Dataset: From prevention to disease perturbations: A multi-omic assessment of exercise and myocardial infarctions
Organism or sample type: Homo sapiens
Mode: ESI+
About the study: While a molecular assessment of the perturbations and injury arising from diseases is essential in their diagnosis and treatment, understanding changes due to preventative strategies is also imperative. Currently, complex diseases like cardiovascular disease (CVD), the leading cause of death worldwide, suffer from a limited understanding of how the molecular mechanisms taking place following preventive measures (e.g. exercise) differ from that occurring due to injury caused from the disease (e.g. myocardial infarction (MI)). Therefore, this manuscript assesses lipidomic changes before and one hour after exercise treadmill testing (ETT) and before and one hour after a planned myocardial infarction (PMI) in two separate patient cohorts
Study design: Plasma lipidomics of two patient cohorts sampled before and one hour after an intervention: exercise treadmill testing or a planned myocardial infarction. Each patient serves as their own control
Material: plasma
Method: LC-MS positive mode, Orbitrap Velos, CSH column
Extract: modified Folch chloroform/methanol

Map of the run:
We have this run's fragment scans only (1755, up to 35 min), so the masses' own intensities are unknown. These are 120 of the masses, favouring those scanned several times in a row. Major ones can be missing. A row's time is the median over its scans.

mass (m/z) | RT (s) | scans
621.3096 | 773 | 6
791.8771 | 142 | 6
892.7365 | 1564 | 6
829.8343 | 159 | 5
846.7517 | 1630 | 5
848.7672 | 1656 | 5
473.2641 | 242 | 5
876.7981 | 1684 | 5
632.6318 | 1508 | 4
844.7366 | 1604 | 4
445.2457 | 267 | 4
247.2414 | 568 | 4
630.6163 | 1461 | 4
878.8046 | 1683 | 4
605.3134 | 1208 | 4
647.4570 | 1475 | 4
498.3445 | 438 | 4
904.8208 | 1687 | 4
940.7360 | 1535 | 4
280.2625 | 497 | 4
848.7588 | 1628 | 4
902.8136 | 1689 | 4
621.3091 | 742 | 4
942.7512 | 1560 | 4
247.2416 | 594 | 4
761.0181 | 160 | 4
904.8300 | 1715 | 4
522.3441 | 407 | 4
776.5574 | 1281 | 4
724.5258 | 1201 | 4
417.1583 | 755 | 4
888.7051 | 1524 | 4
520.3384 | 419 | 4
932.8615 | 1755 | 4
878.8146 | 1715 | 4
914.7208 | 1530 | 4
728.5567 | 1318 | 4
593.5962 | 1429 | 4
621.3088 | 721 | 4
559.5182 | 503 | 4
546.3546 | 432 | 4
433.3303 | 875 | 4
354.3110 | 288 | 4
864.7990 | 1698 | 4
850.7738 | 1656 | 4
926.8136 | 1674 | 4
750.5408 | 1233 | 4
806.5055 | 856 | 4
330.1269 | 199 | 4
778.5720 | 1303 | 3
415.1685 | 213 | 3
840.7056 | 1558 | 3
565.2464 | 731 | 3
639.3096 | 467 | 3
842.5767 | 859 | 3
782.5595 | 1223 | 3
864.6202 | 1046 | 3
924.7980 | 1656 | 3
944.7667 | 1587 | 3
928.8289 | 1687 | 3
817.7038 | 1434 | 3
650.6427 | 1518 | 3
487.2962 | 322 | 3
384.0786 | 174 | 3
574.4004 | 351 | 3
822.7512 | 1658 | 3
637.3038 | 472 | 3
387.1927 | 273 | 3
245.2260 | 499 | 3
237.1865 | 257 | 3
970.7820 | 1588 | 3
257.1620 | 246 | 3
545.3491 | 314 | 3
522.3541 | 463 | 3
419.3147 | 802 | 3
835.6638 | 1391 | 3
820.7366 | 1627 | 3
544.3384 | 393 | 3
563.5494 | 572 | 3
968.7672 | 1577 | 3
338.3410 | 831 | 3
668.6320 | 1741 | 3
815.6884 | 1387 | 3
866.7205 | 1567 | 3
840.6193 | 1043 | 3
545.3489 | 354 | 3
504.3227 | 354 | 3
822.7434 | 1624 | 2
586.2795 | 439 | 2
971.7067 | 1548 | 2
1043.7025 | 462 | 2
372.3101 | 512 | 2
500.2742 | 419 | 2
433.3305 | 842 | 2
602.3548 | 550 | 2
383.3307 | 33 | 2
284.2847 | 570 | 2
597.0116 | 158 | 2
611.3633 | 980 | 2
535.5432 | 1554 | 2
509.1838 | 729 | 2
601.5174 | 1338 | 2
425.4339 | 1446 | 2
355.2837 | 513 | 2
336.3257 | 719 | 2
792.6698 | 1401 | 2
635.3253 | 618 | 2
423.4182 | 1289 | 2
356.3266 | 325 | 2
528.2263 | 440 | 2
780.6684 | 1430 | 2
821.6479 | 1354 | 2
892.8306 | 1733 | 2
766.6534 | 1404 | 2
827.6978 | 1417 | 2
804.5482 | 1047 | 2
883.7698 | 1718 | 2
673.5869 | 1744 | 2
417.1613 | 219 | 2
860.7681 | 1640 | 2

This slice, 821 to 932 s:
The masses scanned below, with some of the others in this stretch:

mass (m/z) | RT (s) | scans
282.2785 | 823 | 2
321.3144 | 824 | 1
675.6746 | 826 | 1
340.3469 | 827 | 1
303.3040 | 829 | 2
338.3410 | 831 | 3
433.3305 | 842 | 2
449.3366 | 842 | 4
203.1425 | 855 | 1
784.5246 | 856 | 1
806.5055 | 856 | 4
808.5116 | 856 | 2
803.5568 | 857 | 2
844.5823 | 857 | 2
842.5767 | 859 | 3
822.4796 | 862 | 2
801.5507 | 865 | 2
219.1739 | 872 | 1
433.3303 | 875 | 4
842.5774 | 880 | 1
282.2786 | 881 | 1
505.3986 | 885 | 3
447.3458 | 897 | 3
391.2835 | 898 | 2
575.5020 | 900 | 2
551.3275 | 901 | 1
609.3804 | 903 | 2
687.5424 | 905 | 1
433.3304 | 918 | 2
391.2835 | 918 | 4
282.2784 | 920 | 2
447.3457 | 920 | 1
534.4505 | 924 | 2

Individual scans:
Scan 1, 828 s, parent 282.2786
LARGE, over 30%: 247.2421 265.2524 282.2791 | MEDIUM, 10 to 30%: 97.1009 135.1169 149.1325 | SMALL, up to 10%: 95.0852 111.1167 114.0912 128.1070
C18H35NO, seen as [M+H]+: FA 18:1 amide.
Annotated peaks: 95.0852 = C7H11+ loss of C11H25NO | 97.1009 = C7H13+ loss of C11H23NO | 111.1167 = C8H15+ loss of C10H21NO | 114.0912 = C6H12NO+ loss of C12H24 | 128.1070 = C7H14NO+ loss of C11H22 | 135.1169 = C10H15+ | 149.1325 = C11H17+ | 247.2421 = C18H31+ loss of H2O + NH3 | 265.2524 = C18H33O+ loss of NH3 | 282.2791 = C18H36NO+ precursor

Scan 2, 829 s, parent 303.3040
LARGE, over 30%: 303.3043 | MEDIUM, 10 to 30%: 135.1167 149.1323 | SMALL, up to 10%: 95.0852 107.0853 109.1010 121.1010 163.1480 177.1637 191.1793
Ion formula C22H39+; adduct and structure open. May be an in-source fragment. Estimated probability 1.00.
Annotated peaks: 95.0852 = C7H11+ | 107.0853 = C8H11+ loss of C14H28 | 109.1010 = C8H13+ loss of C14H26 | 121.1010 = C9H13+ loss of C13H26 | 135.1167 = C10H15+ loss of C12H24 | 149.1323 = C11H17+ loss of C11H22 | 163.1480 = C12H19+ loss of C10H20 | 177.1637 = C13H21+ loss of C9H18 | 191.1793 = C14H23+ loss of C8H16 | 303.3043 = C22H39+ precursor

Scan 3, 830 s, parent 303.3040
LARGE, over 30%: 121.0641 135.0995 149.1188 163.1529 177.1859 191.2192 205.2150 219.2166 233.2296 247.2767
Ion formula C22H39+; adduct and structure open. A better scan would help confirm this. Some main peaks are unassigned, so the spectrum may be mixed.

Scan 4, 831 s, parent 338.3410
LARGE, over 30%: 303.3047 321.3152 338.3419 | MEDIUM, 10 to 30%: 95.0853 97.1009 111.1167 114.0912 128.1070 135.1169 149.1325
Lipid FA 22:1 amide (C22H43NO, [M+H]+), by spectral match. Belongs to fatty acid amide.
Annotated peaks: 97.1009 = C7H13+ | 111.1167 = C8H15+ | 114.0912 = C6H12NO+ | 128.1070 = C7H14NO+ | 135.1169 = C10H15+ | 149.1325 = C11H17+ | 303.3047 = C22H39+ loss of H2O + NH3 | 321.3152 = C22H41O+ loss of NH3 | 338.3419 = C22H44NO+ precursor

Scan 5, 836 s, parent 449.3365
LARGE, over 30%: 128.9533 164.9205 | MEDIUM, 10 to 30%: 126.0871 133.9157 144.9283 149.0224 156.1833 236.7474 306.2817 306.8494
Tentative composition C26H45N2O4+. A better scan would help confirm this.

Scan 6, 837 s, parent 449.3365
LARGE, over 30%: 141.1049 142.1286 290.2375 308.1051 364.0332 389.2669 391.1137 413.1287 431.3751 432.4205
Tentative composition C26H45N2O4+. A better scan would help confirm this. Some main peaks are unassigned, so the spectrum may be mixed.

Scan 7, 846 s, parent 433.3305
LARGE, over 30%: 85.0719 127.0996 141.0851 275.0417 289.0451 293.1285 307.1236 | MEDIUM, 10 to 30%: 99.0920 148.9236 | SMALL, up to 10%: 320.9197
Tentative composition C27H45O4+. A better scan would help confirm this. Some main peaks are unassigned, so the spectrum may be mixed.

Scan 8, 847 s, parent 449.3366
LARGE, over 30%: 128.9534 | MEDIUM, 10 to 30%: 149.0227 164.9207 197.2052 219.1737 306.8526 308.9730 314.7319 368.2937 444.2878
Tentative composition C26H45N2O4+. A better scan would help confirm this.

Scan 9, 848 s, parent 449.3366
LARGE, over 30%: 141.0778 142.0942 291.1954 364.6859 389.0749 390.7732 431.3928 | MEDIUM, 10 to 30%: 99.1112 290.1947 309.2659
Tentative composition C26H45N2O4+. A better scan would help confirm this.

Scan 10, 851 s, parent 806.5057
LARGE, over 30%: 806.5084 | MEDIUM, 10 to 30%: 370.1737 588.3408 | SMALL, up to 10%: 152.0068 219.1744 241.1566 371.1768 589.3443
Tentatively CC(C)Cc1cc(Cn2c(=O)n(Cc3cc(CC(C)C)c(O)c(C(C)(C)C)c3)c(=O)n(Cc3cc(CC(C)C)c(O)c(C(C)(C)C)c3)c2=O)cc(C(C)(C)C)c1O or a related isomer (C48H69N3O6, [M+Na]+). Estimated probability 0.51. Likely class: Benzene and substituted derivatives.
Annotated peaks: 152.0068 = C3H3N3NaO3+ | 219.1744 = C15H23O+ | 241.1566 = C15H22NaO+ | 370.1737 = C18H25N3NaO4+ | 806.5084 = C48H69N3NaO6+ precursor

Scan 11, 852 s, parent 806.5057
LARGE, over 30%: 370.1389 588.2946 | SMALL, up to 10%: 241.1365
Likely formula C48H69N3O6 ([M+Na]+, ion C48H69N3NaO6+). Estimated probability 0.75. Likely class: Benzene and substituted derivatives. A better scan would help confirm this.
Annotated peaks: 370.1389 = C19H20N3O5+

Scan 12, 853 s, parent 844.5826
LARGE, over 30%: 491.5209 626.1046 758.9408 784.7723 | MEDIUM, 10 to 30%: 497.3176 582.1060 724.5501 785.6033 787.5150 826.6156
Tentative composition C49H83NO8P+. A better scan would help confirm this.

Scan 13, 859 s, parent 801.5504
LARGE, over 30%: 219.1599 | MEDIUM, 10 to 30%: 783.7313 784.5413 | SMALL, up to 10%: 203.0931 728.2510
Tentatively Irganox 3114, CC(C)(C)c1cc(Cn2c(=O)n(Cc3cc(C(C)(C)C)c(O)c(C(C)(C)C)c3)c(=O)n(Cc3cc(C(C)(C)C)c(O)c(C(C)(C)C)c3)c2=O)cc(C(C)(C)C)c1O or a related isomer (C48H69N3O6, [M+NH4]+). A better scan would help confirm this. Estimated probability 0.66.
Annotated peaks: 203.0931 = C10H11N4O+
Structure candidates for C48H69N3O6 [M+NH4]+, most likely first: Irganox 3114, CC(C)(C)c1cc(Cn2c(=O)n(Cc3cc(C(C)(C)C)c(O)c(C(C)(C)C)c3)c(=O)n(Cc3cc(C(C)(C)C)c(O)c(C(C)(C)C)c3)c2=O)cc(C(C)(C)C)c1O 28% | not listed 72%

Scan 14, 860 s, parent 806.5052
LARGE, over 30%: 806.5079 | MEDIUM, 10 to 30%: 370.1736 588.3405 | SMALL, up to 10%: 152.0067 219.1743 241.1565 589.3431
Tentatively CC(C)Cc1cc(Cn2c(=O)n(Cc3cc(CC(C)C)c(O)c(C(C)(C)C)c3)c(=O)n(Cc3cc(CC(C)C)c(O)c(C(C)(C)C)c3)c2=O)cc(C(C)(C)C)c1O or a related isomer (C48H69N3O6, [M+Na]+). Estimated probability 0.51. Likely class: Benzene and substituted derivatives.
Annotated peaks: 152.0067 = C3H3N3NaO3+ | 219.1743 = C15H23O+ | 241.1565 = C15H22NaO+ | 370.1736 = C18H25N3NaO4+ | 588.3405 = C33H47N3NaO5+ | 806.5079 = C48H69N3NaO6+ precursor

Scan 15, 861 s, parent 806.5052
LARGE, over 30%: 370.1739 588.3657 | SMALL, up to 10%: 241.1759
Likely formula C48H69N3O6 ([M+Na]+, ion C48H69N3NaO6+). Estimated probability 0.75. Likely class: Benzene and substituted derivatives. A better scan would help confirm this.
Annotated peaks: 370.1739 = C18H25N3NaO4+ | 588.3657 = C35H51NNaO5+

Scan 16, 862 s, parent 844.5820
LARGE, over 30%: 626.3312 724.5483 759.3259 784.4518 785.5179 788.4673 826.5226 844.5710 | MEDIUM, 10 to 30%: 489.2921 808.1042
Tentative composition C49H83NO8P+. A better scan would help confirm this.

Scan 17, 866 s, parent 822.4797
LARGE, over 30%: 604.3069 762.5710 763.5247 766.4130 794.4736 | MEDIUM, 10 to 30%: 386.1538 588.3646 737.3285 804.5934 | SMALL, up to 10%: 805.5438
Appears at about the same time as scan 13, and the two masses fit one molecule, C48H69N3O6, as [M+NH4]+ there and [M+K]+ here. That would make the ion C48H69KN3O6+.

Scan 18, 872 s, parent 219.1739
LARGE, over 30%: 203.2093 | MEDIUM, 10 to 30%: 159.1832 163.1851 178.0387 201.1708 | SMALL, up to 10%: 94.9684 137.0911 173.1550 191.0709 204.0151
Tentative composition C15H23O+. A better scan would help confirm this. Some main peaks are unassigned, so the spectrum may be mixed.

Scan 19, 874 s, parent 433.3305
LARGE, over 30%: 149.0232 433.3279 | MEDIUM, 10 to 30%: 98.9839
Likely formula C27H44O4 ([M+H]+, ion C27H45O4+). Estimated probability 0.75. Likely class: Benzene and substituted derivatives.
Annotated peaks: 149.0232 = C8H5O3+ | 433.3279 = C27H45O4+ precursor
Structure candidates for C27H44O4 [M+H]+, most likely first: 2-O-decyl 1-O-nonyl benzene-1,2-dicarboxylate, CCCCCCCCCCOC(=O)c1ccccc1C(=O)OCCCCCCCCC 10% | not listed 90%

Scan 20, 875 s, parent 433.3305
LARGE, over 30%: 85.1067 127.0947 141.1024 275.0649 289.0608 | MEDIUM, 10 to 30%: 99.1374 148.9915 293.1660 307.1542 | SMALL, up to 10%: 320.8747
Tentative composition C27H45O4+. A better scan would help confirm this. Some main peaks are unassigned, so the spectrum may be mixed.

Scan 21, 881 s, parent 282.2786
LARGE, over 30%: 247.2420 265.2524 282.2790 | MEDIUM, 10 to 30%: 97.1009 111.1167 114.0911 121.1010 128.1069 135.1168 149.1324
FA 18:1 amide, C18H35NO, [M+H]+ (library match). The chain is known only by its carbons and double bonds.
Annotated peaks: 97.1009 = C7H13+ loss of C11H23NO | 111.1167 = C8H15+ loss of C10H21NO | 114.0911 = C6H12NO+ loss of C12H24 | 121.1010 = C9H13+ | 128.1069 = C7H14NO+ loss of C11H22 | 135.1168 = C10H15+ | 149.1324 = C11H17+ | 247.2420 = C18H31+ loss of H2O + NH3 | 265.2524 = C18H33O+ loss of NH3 | 282.2790 = C18H36NO+ precursor

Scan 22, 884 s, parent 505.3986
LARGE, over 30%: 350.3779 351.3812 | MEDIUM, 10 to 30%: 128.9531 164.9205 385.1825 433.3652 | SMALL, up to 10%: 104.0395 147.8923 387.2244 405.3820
Tentative composition C30H53N2O4+. A better scan would help confirm this. Estimated probability 0.71.
Annotated peaks: 350.3779 = C24H48N+ loss of C6H5NO4
Structure candidates for C30H52N2O4 [M+H]+, most likely first: N-epsilon-Lithocholyllysine, CC(CCC(=O)NCCCCC(N)C(=O)O)C1CCC2C3CCC4CC(O)CCC4(C)C3CCC12C 10% | not listed 90%

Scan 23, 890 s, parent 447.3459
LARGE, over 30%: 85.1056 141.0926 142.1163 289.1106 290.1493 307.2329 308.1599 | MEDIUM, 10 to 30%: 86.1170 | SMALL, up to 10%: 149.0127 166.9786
Ion formula C28H47O4+; adduct and structure open. A better scan would help confirm this. Some main peaks are unassigned, so the spectrum may be mixed.

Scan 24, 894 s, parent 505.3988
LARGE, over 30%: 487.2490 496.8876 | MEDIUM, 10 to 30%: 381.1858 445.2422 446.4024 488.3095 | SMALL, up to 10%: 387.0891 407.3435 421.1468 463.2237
Tentative composition C30H53N2O4+. A better scan would help confirm this.

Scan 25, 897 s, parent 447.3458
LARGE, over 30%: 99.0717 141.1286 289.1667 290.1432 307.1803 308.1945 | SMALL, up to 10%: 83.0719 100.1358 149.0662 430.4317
Tentative composition C28H47O4+. A better scan would help confirm this. Some main peaks are unassigned, so the spectrum may be mixed.

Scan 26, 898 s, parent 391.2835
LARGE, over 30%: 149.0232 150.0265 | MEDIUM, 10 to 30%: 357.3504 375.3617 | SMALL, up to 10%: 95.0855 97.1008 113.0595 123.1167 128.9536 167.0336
Likely formula C24H38O4 ([M+H]+, ion C24H39O4+). Some main peaks are unassigned, so the spectrum may be mixed.

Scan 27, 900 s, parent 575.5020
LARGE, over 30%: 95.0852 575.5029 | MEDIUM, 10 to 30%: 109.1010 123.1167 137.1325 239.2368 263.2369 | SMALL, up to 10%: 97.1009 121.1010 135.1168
Ion formula C37H67O4+; adduct and structure open. Estimated probability 0.99. Likely class: Glycerolipids.
Annotated peaks: 95.0852 = C7H11+ | 97.1009 = C7H13+ | 109.1010 = C8H13+ | 121.1010 = C9H13+ | 123.1167 = C9H15+ | 135.1168 = C10H15+ | 137.1325 = C10H17+ | 239.2368 = C16H31O+ | 263.2369 = C18H31O+ | 575.5029 = C37H67O4+ precursor

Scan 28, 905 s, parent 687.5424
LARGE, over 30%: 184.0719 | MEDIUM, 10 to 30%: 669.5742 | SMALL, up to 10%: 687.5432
Ion formula C38H76N2O6P+; adduct and structure open.

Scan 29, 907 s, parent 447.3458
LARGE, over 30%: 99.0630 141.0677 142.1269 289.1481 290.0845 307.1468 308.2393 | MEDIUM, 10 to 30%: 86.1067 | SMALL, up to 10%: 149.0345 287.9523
Tentative composition C28H47O4+. A better scan would help confirm this. Some main peaks are unassigned, so the spectrum may be mixed.

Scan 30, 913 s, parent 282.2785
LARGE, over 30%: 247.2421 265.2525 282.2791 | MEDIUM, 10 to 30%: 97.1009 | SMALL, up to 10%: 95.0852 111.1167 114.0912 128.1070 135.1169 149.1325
[M+H]+ of FA 18:1 amide, C18H35NO; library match, given at the level the spectrum supports. Belongs to fatty acid amide.
Annotated peaks: 95.0852 = C7H11+ loss of C11H25NO | 97.1009 = C7H13+ loss of C11H23NO | 111.1167 = C8H15+ loss of C10H21NO | 114.0912 = C6H12NO+ loss of C12H24 | 128.1070 = C7H14NO+ loss of C11H22 | 135.1169 = C10H15+ | 149.1325 = C11H17+ | 247.2421 = C18H31+ loss of H2O + NH3 | 265.2525 = C18H33O+ loss of NH3 | 282.2791 = C18H36NO+ precursor

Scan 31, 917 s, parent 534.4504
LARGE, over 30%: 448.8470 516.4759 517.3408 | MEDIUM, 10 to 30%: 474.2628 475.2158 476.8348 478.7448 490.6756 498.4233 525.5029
Tentative composition C33H60NO4+. A better scan would help confirm this. Some main peaks are unassigned, so the spectrum may be mixed.

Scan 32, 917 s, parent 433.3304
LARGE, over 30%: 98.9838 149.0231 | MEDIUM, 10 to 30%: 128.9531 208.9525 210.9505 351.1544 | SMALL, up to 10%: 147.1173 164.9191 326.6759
Tentative composition C27H45O4+. Some main peaks are unassigned, so the spectrum may be mixed.

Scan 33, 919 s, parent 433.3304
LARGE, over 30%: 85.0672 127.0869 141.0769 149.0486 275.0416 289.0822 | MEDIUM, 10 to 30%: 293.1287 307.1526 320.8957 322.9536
Tentative composition C27H45O4+. A better scan would help confirm this. Some main peaks are unassigned, so the spectrum may be mixed.

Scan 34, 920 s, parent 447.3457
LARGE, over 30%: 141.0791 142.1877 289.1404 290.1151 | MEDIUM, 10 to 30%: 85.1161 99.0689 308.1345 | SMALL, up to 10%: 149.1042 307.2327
Tentative composition C28H47O4+. A better scan would help confirm this. Some main peaks are unassigned, so the spectrum may be mixed.

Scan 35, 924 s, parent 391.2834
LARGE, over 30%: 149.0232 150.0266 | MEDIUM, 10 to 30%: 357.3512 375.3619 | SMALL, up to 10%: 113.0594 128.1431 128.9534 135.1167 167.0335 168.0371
Likely formula C24H38O4 ([M+H]+, ion C24H39O4+). Estimated probability 0.90. Likely class: Benzene and substituted derivatives.
Annotated peaks: 113.0594 = C6H9O2+ | 135.1167 = C10H15+ | 149.0232 = C8H5O3+ | 167.0335 = C8H7O4+

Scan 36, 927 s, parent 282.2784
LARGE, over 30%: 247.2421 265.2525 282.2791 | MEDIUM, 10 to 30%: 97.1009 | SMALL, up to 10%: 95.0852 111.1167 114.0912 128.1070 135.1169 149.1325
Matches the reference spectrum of FA 18:1 amide: C18H35NO, ion [M+H]+.
Annotated peaks: 95.0852 = C7H11+ loss of C11H25NO | 97.1009 = C7H13+ loss of C11H23NO | 111.1167 = C8H15+ loss of C10H21NO | 114.0912 = C6H12NO+ loss of C12H24 | 128.1070 = C7H14NO+ loss of C11H22 | 135.1169 = C10H15+ | 149.1325 = C11H17+ | 247.2421 = C18H31+ loss of H2O + NH3 | 265.2525 = C18H33O+ loss of NH3 | 282.2791 = C18H36NO+ precursor

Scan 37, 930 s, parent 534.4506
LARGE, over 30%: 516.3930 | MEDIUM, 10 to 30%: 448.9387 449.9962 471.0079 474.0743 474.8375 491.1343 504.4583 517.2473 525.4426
Tentative composition C33H60NO4+. A better scan would help confirm this. Some main peaks are unassigned, so the spectrum may be mixed.

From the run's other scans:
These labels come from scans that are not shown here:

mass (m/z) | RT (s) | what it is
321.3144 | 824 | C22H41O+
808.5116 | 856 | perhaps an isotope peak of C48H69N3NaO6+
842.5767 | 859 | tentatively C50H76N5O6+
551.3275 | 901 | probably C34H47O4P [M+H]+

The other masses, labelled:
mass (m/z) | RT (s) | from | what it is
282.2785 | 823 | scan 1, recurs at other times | putatively FA 18:1 amide, C18H35NO [M+H]+, usually a lab contaminant (perhaps background, or a peak's tail)
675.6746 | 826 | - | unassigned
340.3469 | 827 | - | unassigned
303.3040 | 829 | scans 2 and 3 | C22H39+
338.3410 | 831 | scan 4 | putatively FA 22:1 amide, C22H43NO [M+H]+, usually a lab contaminant
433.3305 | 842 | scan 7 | tentatively C27H45O4+ (the spectrum may be mixed)
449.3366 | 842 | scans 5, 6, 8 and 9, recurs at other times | tentatively C26H45N2O4+ (perhaps background, or a peak's tail)
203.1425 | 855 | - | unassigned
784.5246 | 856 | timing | probably [M+H]+ of the molecule that gives 806.5055 (C48H69N3O6), usually a lab contaminant
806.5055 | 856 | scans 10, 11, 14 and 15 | tentatively CC(C)Cc1cc(Cn2c(=O)n(Cc3cc(CC(C)C)c(O)c(C(C)(C)C)c3)c(=O)n(Cc3cc(CC(C)C)c(O)c(C(C)(C)C)c3)c2=O)cc(C(C)(C)C)c1O or an isomer, C48H69N3O6 [M+Na]+, usually a lab contaminant
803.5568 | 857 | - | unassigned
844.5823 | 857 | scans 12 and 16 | tentatively C49H83NO8P+
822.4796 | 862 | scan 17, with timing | probably [M+K]+ of the molecule that gives 801.5507 (tentatively Irganox 3114 or an isomer), usually a lab contaminant
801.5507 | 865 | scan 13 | tentatively Irganox 3114 or an isomer, C48H69N3O6 [M+NH4]+, usually a lab contaminant
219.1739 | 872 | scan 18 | tentatively C15H23O+ (the spectrum may be mixed)
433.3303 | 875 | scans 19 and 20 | probably C27H44O4 [M+H]+
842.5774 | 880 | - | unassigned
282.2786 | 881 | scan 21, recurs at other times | putatively FA 18:1 amide, C18H35NO [M+H]+, usually a lab contaminant (perhaps background, or a peak's tail)
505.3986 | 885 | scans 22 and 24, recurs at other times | tentatively C30H53N2O4+ (perhaps background, or a peak's tail)
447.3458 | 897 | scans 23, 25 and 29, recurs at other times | probably C28H47O4+ (the spectrum may be mixed) (perhaps background, or a peak's tail)
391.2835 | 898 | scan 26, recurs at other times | probably C24H38O4 [M+H]+ (the spectrum may be mixed) (perhaps background, or a peak's tail)
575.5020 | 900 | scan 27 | C37H67O4+
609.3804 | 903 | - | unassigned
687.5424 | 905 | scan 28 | probably C38H76N2O6P+
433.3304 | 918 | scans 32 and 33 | tentatively C27H45O4+ (the spectrum may be mixed)
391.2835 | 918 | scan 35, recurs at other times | probably C24H38O4 [M+H]+ (perhaps background, or a peak's tail)
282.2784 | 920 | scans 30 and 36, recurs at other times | putatively FA 18:1 amide, C18H35NO [M+H]+, usually a lab contaminant (perhaps background, or a peak's tail)
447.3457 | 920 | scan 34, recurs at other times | tentatively C28H47O4+ (the spectrum may be mixed) (perhaps background, or a peak's tail)
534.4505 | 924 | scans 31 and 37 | tentatively C33H60NO4+ (the spectrum may be mixed)

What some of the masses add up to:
- At 856 s, 2 masses probably come from one molecule, tentatively CC(C)Cc1cc(Cn2c(=O)n(Cc3cc(CC(C)C)c(O)c(C(C)(C)C)c3)c(=O)n(Cc3cc(CC(C)C)c(O)c(C(C)(C)C)c3)c2=O)cc(C(C)(C)C)c1O or an isomer (C48H69N3O6), usually a lab contaminant: 806.5055 [M+Na]+ and 784.5246 [M+H]+.
- At 865 s, 2 masses probably come from one molecule, tentatively Irganox 3114 or an isomer (C48H69N3O6), usually a lab contaminant: 801.5507 [M+NH4]+ and 822.4796 [M+K]+.